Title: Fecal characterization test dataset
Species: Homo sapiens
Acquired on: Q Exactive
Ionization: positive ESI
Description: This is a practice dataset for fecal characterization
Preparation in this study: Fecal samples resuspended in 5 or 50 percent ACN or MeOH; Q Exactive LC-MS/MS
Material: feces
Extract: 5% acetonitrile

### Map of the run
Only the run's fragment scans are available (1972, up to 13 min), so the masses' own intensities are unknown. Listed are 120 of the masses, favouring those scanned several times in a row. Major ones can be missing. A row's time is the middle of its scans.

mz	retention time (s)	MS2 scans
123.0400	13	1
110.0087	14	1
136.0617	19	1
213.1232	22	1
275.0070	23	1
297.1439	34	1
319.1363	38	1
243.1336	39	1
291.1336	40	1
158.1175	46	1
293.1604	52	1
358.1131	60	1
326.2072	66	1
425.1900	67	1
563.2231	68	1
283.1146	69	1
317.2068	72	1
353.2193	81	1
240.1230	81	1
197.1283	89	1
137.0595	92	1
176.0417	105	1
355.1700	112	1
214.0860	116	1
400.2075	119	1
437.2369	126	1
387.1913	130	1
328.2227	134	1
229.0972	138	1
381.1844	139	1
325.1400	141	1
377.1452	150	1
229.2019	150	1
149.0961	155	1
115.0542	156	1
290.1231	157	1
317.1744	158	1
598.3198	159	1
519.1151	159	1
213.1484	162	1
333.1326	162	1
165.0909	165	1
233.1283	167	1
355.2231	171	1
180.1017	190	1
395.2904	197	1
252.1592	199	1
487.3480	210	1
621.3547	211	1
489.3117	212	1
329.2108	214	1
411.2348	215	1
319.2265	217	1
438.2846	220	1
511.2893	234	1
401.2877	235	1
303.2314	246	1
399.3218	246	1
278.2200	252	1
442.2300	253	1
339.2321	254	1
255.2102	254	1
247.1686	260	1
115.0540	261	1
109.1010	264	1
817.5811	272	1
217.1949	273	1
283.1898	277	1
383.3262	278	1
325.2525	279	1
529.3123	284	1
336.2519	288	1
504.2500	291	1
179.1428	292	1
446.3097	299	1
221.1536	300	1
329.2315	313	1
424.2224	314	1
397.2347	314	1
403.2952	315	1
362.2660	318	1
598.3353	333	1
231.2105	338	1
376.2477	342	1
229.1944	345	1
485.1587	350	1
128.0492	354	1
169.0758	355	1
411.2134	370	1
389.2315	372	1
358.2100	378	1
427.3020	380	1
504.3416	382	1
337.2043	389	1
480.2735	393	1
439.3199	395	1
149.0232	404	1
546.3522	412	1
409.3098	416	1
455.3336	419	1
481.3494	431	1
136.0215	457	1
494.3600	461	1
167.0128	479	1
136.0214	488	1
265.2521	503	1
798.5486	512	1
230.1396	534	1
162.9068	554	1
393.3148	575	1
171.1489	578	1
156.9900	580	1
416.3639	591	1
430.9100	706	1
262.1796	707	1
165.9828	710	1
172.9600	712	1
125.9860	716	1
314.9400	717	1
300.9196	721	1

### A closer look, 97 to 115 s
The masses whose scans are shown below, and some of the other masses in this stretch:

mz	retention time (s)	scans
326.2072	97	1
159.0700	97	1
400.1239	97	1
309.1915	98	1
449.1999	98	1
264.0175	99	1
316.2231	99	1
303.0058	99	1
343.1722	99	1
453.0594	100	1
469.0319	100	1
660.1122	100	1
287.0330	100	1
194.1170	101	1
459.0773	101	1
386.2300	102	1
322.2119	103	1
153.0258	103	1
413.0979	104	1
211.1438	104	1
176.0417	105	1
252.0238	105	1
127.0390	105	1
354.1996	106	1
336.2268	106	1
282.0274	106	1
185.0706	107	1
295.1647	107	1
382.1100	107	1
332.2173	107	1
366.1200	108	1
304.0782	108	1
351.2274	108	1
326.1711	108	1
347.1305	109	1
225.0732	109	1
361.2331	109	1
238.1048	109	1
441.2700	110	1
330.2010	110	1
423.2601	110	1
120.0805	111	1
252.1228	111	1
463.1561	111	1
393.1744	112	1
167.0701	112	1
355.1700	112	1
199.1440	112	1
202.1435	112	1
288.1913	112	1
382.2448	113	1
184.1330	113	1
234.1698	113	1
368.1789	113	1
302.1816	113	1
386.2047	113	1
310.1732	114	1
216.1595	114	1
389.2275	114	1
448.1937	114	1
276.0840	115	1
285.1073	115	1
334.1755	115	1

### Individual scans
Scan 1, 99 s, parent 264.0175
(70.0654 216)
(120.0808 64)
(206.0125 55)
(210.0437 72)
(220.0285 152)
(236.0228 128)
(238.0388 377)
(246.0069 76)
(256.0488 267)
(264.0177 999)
Precursor loses H2O to 246.0069, CO to 236.0228, CO2 to 220.0285. By mass alone: 70.0654 C4H8N+. No formula scored well. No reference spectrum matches.

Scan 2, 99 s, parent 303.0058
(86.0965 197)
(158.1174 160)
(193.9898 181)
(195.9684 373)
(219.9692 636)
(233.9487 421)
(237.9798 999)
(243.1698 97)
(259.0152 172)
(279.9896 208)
Likely inorganic or metal-containing ion. Confidence 0.80.

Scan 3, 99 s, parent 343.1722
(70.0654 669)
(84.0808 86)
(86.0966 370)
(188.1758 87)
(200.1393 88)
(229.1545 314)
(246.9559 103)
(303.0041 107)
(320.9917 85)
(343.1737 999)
By mass alone: 86.0966 C5H12N+, 84.0808 C5H10N+, 70.0654 C4H8N+. No formula scored well. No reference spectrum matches.

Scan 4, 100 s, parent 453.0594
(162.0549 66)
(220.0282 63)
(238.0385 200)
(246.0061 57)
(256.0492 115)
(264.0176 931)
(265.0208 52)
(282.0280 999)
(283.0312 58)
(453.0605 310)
Ranked ion formulas (unconfirmed): C18H17N2O10S+ 0.85. If right, neutral C18H16N2O10S, [M+H]+. Assuming C18H17N2O10S+: assigned product ions: 282.0280 C8H12NO8S+, 264.0176 C8H10NO7S+, 246.0061 C8H8NO6S+, 220.0282 C7H10NO5S+, 162.0549 C9H8NO2+. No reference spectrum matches.

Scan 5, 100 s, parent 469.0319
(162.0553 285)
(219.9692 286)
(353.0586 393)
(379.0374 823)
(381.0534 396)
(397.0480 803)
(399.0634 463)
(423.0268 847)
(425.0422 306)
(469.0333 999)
Precursor loses CO2 to 425.0422, CH2O2 to 423.0268. No formula scored well. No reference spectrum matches.

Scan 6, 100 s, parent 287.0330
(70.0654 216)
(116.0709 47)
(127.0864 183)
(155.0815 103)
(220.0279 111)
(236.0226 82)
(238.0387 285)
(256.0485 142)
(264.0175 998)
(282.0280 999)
By mass alone: 70.0654 C4H8N+. No formula scored well. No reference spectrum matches.

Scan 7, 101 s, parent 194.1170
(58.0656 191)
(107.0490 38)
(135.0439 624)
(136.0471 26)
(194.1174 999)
Tentatively (4-carboxyphenyl)methyl-trimethylazanium, C[N+](C)(C)Cc1ccc(C(=O)O)cc1 or a related isomer (C11H16NO2, [M]+). Confidence 0.52.
Candidates for C11H16NO2 [M]+, with the chance of each: 35% (4-carboxyphenyl)methyl-trimethylazanium, C[N+](C)(C)Cc1ccc(C(=O)O)cc1; 6% (3-carboxyphenyl)methyl-trimethylazanium, C[N+](C)(C)Cc1cccc(C(=O)O)c1; 59% other
Assigned peaks: 194.1174 = C11H16NO2+ precursor; 135.0439 = C8H7O2+; 107.0490 = C7H7O+; 58.0656 = C3H8N+

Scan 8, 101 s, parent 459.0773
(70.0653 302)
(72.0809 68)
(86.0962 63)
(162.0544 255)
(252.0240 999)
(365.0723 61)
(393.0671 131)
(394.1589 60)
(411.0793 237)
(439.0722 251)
Precursor loses HF to 439.0722. By mass alone: 86.0962 C5H12N+, 72.0809 C4H10N+, 70.0653 C4H8N+. No formula scored well. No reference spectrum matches.

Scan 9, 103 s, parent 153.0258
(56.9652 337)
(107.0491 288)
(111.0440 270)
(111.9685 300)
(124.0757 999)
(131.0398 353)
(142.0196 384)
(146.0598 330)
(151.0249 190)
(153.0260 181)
By mass alone: 107.0491 C7H7O+. No formula scored well. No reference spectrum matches.

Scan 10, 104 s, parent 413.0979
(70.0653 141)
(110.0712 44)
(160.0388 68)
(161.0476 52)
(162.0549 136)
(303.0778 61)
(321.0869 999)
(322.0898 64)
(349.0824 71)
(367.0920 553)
Precursor loses CH2O2 to 367.0920. By mass alone: 70.0653 C4H8N+. No formula scored well. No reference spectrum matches.

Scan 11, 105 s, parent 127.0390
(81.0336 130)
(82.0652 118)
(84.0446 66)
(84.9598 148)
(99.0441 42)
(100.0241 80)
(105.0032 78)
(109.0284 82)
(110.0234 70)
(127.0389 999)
Precursor loses H2O to 109.0284, CO to 99.0441, CH2O2 to 81.0336. By mass alone: 109.0284 C6H5O2+, 99.0441 C5H7O2+, 81.0336 C5H5O+. No formula scored well. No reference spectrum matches.

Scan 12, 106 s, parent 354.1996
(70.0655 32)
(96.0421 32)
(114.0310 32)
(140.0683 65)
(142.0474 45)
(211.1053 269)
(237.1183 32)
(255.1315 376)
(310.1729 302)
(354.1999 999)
C15H29N3NaO5+; most likely C15H29N3O5 as [M+Na]+. No structure assigned. Confidence 0.96.
Assigned peaks: 354.1999 = C15H29N3NaO5+ precursor; 310.1729 = C13H25N3NaO4+; 255.1315 = C10H20N2NaO4+; 211.1053 = C8H16N2NaO3+; 142.0474 = C4H9NNaO3+; 140.0683 = C5H11NNaO2+; 96.0421 = C3H7NNaO+; 70.0655 = C4H8N+

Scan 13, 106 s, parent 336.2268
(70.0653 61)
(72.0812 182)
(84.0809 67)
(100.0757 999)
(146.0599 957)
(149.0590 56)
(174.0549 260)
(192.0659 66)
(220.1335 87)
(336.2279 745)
Ion formula C18H30N3O3+; adduct and structure open. Confidence 0.91.
Assigned peaks: 336.2279 = C18H30N3O3+ precursor; 220.1335 = C13H18NO2+; 192.0659 = C10H10NO3+; 174.0549 = C10H8NO2+; 149.0590 = C9H9O2+; 146.0599 = C9H8NO+; 100.0757 = C5H10NO+; 84.0809 = C5H10N+; 72.0812 = C4H10N+; 70.0653 = C4H8N+

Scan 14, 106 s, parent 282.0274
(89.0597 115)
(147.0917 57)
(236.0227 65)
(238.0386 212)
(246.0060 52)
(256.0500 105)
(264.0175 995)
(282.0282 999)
Likely metal adduct ion. Confidence 0.64.

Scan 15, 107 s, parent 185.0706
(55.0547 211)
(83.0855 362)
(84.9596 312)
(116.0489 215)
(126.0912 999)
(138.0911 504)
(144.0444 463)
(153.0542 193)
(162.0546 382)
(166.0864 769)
By mass alone: 116.0489 C8H6N+, 83.0855 C6H11+, 55.0547 C4H7+. No formula scored well. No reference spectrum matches.

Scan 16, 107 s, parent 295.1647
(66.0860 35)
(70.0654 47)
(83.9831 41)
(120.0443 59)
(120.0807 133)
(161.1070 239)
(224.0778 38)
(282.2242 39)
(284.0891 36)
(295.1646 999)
[M+H]+ of C15H22N2O4; probably H-Tyr-Leu-OH, CC(C)CC(NC(=O)C(N)Cc1ccc(O)cc1)C(=O)O or a near isomer. Confidence 0.85. Class: Carboxylic acids and derivatives. A better scan would help confirm this.
Candidates for C15H22N2O4 [M+H]+, with the chance of each: 33% H-Tyr-Leu-OH, CC(C)CC(NC(=O)C(N)Cc1ccc(O)cc1)C(=O)O; 8% H-Tyr-Ile-OH, CCC(C)C(NC(=O)C(N)Cc1ccc(O)cc1)C(=O)O; 59% other
Assigned peaks: 295.1646 = C15H23N2O4+ precursor; 161.1070 = C10H13N2+; 120.0807 = C8H10N+; 120.0443 = C7H6NO+; 70.0654 = C4H8N+

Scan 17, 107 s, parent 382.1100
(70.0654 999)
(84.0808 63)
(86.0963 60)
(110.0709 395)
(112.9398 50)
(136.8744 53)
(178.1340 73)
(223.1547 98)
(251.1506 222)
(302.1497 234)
By mass alone: 110.0709 C5H8N3+, 86.0963 C5H12N+, 84.0808 C5H10N+, 70.0654 C4H8N+. No formula scored well. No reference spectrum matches.

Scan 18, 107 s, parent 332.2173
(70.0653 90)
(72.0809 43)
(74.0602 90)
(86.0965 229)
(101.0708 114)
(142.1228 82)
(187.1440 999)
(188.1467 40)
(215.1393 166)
Comes out with scan 12, and together they fit one molecule, C15H29N3O5, as [M+Na]+ there and [M+H]+ here. The ion is then C15H30N3O5+.
Candidates for C15H29N3O5 [M+H]+, with the chance of each: 16% Thr-Leu-Val, CC(C)CC(NC(=O)C(N)C(C)O)C(=O)NC(C(=O)O)C(C)C; 11% Thr-Ile-Val, CCC(C)C(NC(=O)C(N)C(C)O)C(=O)NC(C(=O)O)C(C)C; 73% other
Assigned peaks: 215.1393 = C10H19N2O3+; 187.1440 = C9H19N2O2+; 142.1228 = C8H16NO+; 101.0708 = C4H9N2O+; 86.0965 = C5H12N+; 74.0602 = C3H8NO+; 72.0809 = C4H10N+; 70.0653 = C4H8N+

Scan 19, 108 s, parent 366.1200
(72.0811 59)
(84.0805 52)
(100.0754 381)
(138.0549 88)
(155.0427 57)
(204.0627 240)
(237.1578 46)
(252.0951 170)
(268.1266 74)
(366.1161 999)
By mass alone: 138.0549 C7H8NO2+, 100.0754 C5H10NO+, 84.0805 C5H10N+, 72.0811 C4H10N+. No formula scored well. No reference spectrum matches.

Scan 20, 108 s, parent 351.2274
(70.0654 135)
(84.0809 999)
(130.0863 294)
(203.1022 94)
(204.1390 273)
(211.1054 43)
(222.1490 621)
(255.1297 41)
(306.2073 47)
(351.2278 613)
Ranked ion formulas (unconfirmed): C19H31N2O4+ 0.89. If right, neutral C19H30N2O4, [M+H]+. Assuming C19H31N2O4+: assigned ions: 306.2073 C18H28NO3+, 222.1490 C13H20NO2+, 204.1390 C13H18NO+, 203.1022 C8H15N2O4+, 130.0863 C6H12NO2+, 84.0809 C5H10N+, 70.0654 C4H8N+. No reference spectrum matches.

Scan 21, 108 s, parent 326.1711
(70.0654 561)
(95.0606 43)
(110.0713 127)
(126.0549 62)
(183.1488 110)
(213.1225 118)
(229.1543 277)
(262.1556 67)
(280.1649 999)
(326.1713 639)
C15H24N3O5+; most likely C15H23N3O5 as [M+H]+. No structure assigned. A better scan would help confirm this. Confidence 0.78.
Assigned peaks: 326.1713 = C15H24N3O5+ precursor; 280.1649 = C14H22N3O3+; 262.1556 = C14H20N3O2+; 229.1543 = C11H21N2O3+; 213.1225 = C10H17N2O3+; 183.1488 = C10H19N2O+; 126.0549 = C6H8NO2+; 110.0713 = C5H8N3+; 95.0606 = C5H7N2+; 70.0654 = C4H8N+

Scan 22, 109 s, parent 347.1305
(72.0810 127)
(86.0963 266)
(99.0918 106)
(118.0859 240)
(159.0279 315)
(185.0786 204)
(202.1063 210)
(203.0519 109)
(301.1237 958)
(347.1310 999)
Precursor loses C6H10O5 to 185.0786. By mass alone: 118.0859 C5H12NO2+, 99.0918 C5H11N2+, 86.0963 C5H12N+, 72.0810 C4H10N+. No formula scored well. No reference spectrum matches.

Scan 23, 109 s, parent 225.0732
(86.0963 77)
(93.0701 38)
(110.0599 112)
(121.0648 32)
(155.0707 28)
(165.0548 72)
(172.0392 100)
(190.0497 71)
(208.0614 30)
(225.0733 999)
By mass alone: 155.0707 C8H11O3+, 93.0701 C7H9+. No formula scored well. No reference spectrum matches.

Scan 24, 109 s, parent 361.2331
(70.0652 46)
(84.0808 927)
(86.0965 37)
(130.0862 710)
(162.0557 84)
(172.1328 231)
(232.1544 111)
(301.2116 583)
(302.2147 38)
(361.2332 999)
C17H33N2O6+; most likely C17H32N2O6 as [M+H]+. No structure assigned. Confidence 0.94. Class: Carboxylic acids and derivatives.
Assigned peaks: 361.2332 = C17H33N2O6+ precursor; 301.2116 = C15H29N2O4+; 232.1544 = C11H22NO4+; 172.1328 = C9H18NO2+; 162.0557 = C9H8NO2+; 130.0862 = C6H12NO2+; 86.0965 = C5H12N+; 84.0808 = C5H10N+; 70.0652 = C4H8N+

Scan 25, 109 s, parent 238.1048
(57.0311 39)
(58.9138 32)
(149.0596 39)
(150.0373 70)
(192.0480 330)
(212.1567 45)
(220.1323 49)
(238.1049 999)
Ion formula C10H17NNaO4+; adduct and structure open. Another ion of the same compound would help confirm this.

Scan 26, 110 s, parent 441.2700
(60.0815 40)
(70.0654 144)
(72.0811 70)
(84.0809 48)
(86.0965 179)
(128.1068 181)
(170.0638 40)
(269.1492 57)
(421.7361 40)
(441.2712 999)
Ion formula probably C21H37N4O6+. Another ion of the same compound would help confirm this. Confidence 0.88.
Assigned peaks: 441.2712 = C21H37N4O6+ precursor; 269.1492 = C13H21N2O4+; 128.1068 = C7H14NO+; 86.0965 = C5H12N+; 84.0809 = C5H10N+; 72.0811 = C4H10N+; 70.0654 = C4H8N+; 60.0815 = C3H10N+

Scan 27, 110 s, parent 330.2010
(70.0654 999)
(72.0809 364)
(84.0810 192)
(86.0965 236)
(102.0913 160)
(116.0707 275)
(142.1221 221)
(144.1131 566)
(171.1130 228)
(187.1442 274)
C15H28N3O5+; most likely C15H27N3O5 as [M+H]+. No structure assigned. Confidence 1.00. Class: Carboxylic acids and derivatives.
Assigned peaks: 187.1442 = C9H19N2O2+; 171.1130 = C8H15N2O2+; 144.1131 = C6H14N3O+; 142.1221 = C8H16NO+; 116.0707 = C5H10NO2+; 102.0913 = C5H12NO+; 86.0965 = C5H12N+; 84.0810 = C5H10N+; 72.0809 = C4H10N+; 70.0654 = C4H8N+

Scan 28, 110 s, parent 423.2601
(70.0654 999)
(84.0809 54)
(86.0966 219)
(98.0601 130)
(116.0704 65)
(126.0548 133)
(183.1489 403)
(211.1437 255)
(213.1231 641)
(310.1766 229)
C21H35N4O5+; most likely C21H34N4O5 as [M+H]+. No structure assigned. Confidence 0.99. Class: Polypeptides.
Candidates for C21H34N4O5 [M+H]+, with the chance of each: 12% CC(C)CC(N)C(=O)N1CCCC1C(=O)N1CCCC1C(=O)N1CCCC1C(=O)O (in silico); 9% CCC(C)C(N)C(=O)N1CCCC1C(=O)N1CCCC1C(=O)N1CCCC1C(=O)O (in silico); 79% other
Assigned peaks: 310.1766 = C15H24N3O4+; 213.1231 = C10H17N2O3+; 211.1437 = C11H19N2O2+; 183.1489 = C10H19N2O+; 126.0548 = C6H8NO2+; 116.0704 = C5H10NO2+; 98.0601 = C5H8NO+; 86.0966 = C5H12N+; 84.0809 = C5H10N+; 70.0654 = C4H8N+

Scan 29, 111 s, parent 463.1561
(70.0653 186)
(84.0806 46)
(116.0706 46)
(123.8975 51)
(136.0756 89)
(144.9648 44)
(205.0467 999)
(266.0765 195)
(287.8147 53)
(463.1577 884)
By mass alone: 136.0756 C8H10NO+, 70.0653 C4H8N+. Ranked ion formulas (unconfirmed): C19H31N2O7S2+ 0.29. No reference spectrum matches.

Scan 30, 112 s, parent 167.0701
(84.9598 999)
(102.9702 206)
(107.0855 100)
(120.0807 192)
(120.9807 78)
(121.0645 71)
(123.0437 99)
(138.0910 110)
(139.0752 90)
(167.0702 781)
By mass alone: 121.0645 C8H9O+, 107.0855 C8H11+. No formula scored well. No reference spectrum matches.

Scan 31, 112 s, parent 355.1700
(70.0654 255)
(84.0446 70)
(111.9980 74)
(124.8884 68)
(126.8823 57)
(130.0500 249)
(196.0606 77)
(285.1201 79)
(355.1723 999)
By mass alone: 130.0500 C5H8NO3+, 84.0446 C4H6NO+, 70.0654 C4H8N+. No formula scored well. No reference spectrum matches.

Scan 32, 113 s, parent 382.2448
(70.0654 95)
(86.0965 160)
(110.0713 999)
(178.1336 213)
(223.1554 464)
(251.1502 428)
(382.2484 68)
C18H32N5O4+; most likely C18H31N5O4 as [M+H]+. No structure assigned. Confidence 1.00. Class: Polypeptides.
Candidates for C18H31N5O4 [M+H]+, with the chance of each: 16% CC(C)CC(NC(=O)C(CC(C)C)NC(=O)C(N)Cc1cnc[nH]1)C(=O)O; 8% CCC(C)C(NC(=O)C(CC(C)C)NC(=O)C(N)Cc1cnc[nH]1)C(=O)O; 8% CCC(C)C(NC(=O)C(NC(=O)C(N)Cc1cnc[nH]1)C(C)CC)C(=O)O; 6% CCC(C)C(NC(=O)C(N)Cc1cnc[nH]1)C(=O)NC(CC(C)C)C(=O)O; 62% other
Assigned peaks: 382.2484 = C18H32N5O4+ precursor; 251.1502 = C12H19N4O2+; 223.1554 = C11H19N4O+; 178.1336 = C10H16N3+; 110.0713 = C5H8N3+; 86.0965 = C5H12N+; 70.0654 = C4H8N+

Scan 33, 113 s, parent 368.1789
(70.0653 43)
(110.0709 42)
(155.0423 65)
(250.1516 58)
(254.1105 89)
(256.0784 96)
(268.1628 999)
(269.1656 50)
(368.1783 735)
C15H27N3NaO6+; most likely C15H27N3O6 as [M+Na]+. No structure assigned. Confidence 0.81.
Assigned peaks: 368.1783 = C15H27N3NaO6+ precursor; 268.1628 = C11H23N3NaO3+; 256.0784 = C9H15NNaO6+; 254.1105 = C9H17N3NaO4+; 250.1516 = C11H21N3NaO2+; 155.0423 = C4H8N2NaO3+; 110.0709 = C5H8N3+; 70.0653 = C4H8N+

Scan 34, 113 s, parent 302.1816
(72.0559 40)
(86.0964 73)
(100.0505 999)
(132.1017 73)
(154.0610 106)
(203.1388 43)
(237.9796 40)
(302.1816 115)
Ion formula probably C12H24N5O4+. Confidence 0.50.
Assigned peaks: 302.1816 = C12H24N5O4+ precursor; 203.1388 = C9H19N2O3+; 154.0610 = C6H8N3O2+; 132.1017 = C6H14NO2+; 100.0505 = C3H6N3O+; 86.0964 = C5H12N+

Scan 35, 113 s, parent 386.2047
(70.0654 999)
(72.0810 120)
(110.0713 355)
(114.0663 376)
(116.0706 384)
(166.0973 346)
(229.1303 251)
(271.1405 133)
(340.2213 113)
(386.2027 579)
Ion formula probably C16H28N5O6+. Confidence 0.70. Class: Carboxylic acids and derivatives.
Assigned peaks: 386.2027 = C16H28N5O6+ precursor; 271.1405 = C11H19N4O4+; 229.1303 = C9H17N4O3+; 166.0973 = C8H12N3O+; 116.0706 = C5H10NO2+; 114.0663 = C4H8N3O+; 110.0713 = C5H8N3+; 72.0810 = C4H10N+; 70.0654 = C4H8N+

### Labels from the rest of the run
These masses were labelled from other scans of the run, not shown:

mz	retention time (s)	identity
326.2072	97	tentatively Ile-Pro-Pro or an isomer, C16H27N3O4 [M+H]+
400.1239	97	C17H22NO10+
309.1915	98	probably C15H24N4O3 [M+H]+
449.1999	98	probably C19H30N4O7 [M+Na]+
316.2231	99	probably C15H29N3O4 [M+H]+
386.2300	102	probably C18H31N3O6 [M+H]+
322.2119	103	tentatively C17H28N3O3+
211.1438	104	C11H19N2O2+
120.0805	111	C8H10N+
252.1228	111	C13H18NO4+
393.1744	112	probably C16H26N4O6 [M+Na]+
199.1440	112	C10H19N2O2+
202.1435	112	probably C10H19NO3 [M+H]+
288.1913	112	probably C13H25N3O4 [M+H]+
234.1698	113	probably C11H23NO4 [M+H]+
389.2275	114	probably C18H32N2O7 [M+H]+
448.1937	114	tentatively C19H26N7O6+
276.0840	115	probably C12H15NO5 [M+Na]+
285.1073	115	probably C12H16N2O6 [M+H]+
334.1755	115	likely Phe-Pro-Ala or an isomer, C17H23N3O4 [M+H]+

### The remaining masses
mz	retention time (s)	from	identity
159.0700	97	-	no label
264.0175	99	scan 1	no label
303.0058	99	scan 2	probably an inorganic or metal-containing ion
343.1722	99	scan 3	no label
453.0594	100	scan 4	no label
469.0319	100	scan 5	no label
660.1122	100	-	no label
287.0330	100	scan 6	no label
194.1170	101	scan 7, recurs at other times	tentatively (4-carboxyphenyl)methyl-trimethylazanium or an isomer, C11H16NO2 [M]+, usually a lab contaminant (perhaps background, or a peak's tail)
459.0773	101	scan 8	no label
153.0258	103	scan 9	no label
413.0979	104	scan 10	no label
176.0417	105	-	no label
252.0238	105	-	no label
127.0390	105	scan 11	no label
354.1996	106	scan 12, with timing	probably [M+Na]+ of the molecule that gives 332.2173 (C15H29N3O5)
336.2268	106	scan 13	C18H30N3O3+
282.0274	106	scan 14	probably a metal adduct ion
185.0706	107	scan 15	no label
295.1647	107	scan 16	likely H-Tyr-Leu-OH or an isomer, C15H22N2O4 [M+H]+
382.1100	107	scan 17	no label
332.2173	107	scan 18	probably C15H29N3O5 [M+H]+
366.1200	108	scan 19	no label
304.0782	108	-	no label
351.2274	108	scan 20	no label
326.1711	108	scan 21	probably C15H23N3O5 [M+H]+
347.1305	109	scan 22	no label
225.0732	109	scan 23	no label
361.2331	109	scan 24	probably C17H32N2O6 [M+H]+
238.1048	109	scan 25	probably C10H17NNaO4+
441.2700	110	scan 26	tentatively C21H37N4O6+
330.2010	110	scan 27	probably C15H27N3O5 [M+H]+
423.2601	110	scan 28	probably C21H34N4O5 [M+H]+
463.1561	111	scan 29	no label
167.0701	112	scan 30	no label
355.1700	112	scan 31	no label
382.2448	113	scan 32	probably C18H31N5O4 [M+H]+
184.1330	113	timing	probably [M+H-H2O]+ of the molecule that gives 202.1435 (C10H19NO3)
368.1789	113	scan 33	probably C15H27N3O6 [M+Na]+
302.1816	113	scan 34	tentatively C12H24N5O4+
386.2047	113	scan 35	tentatively C16H28N5O6+
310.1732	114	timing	probably [M+Na]+ of the molecule that gives 288.1913 (C13H25N3O4)
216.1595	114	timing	probably [M+H-H2O]+ of the molecule that gives 234.1698 (C11H23NO4)

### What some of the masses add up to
- At 107 s, 2 masses probably come from one molecule, C15H29N3O5: 332.2173 [M+H]+ and 354.1996 [M+Na]+.
- At 112 s, 2 masses probably come from one molecule, C10H19NO3: 202.1435 [M+H]+ and 184.1330 [M+H-H2O]+.
- At 112 s, 2 masses probably come from one molecule, C13H25N3O4: 288.1913 [M+H]+ and 310.1732 [M+Na]+.
- At 113 s, 2 masses probably come from one molecule, C11H23NO4: 234.1698 [M+H]+ and 216.1595 [M+H-H2O]+.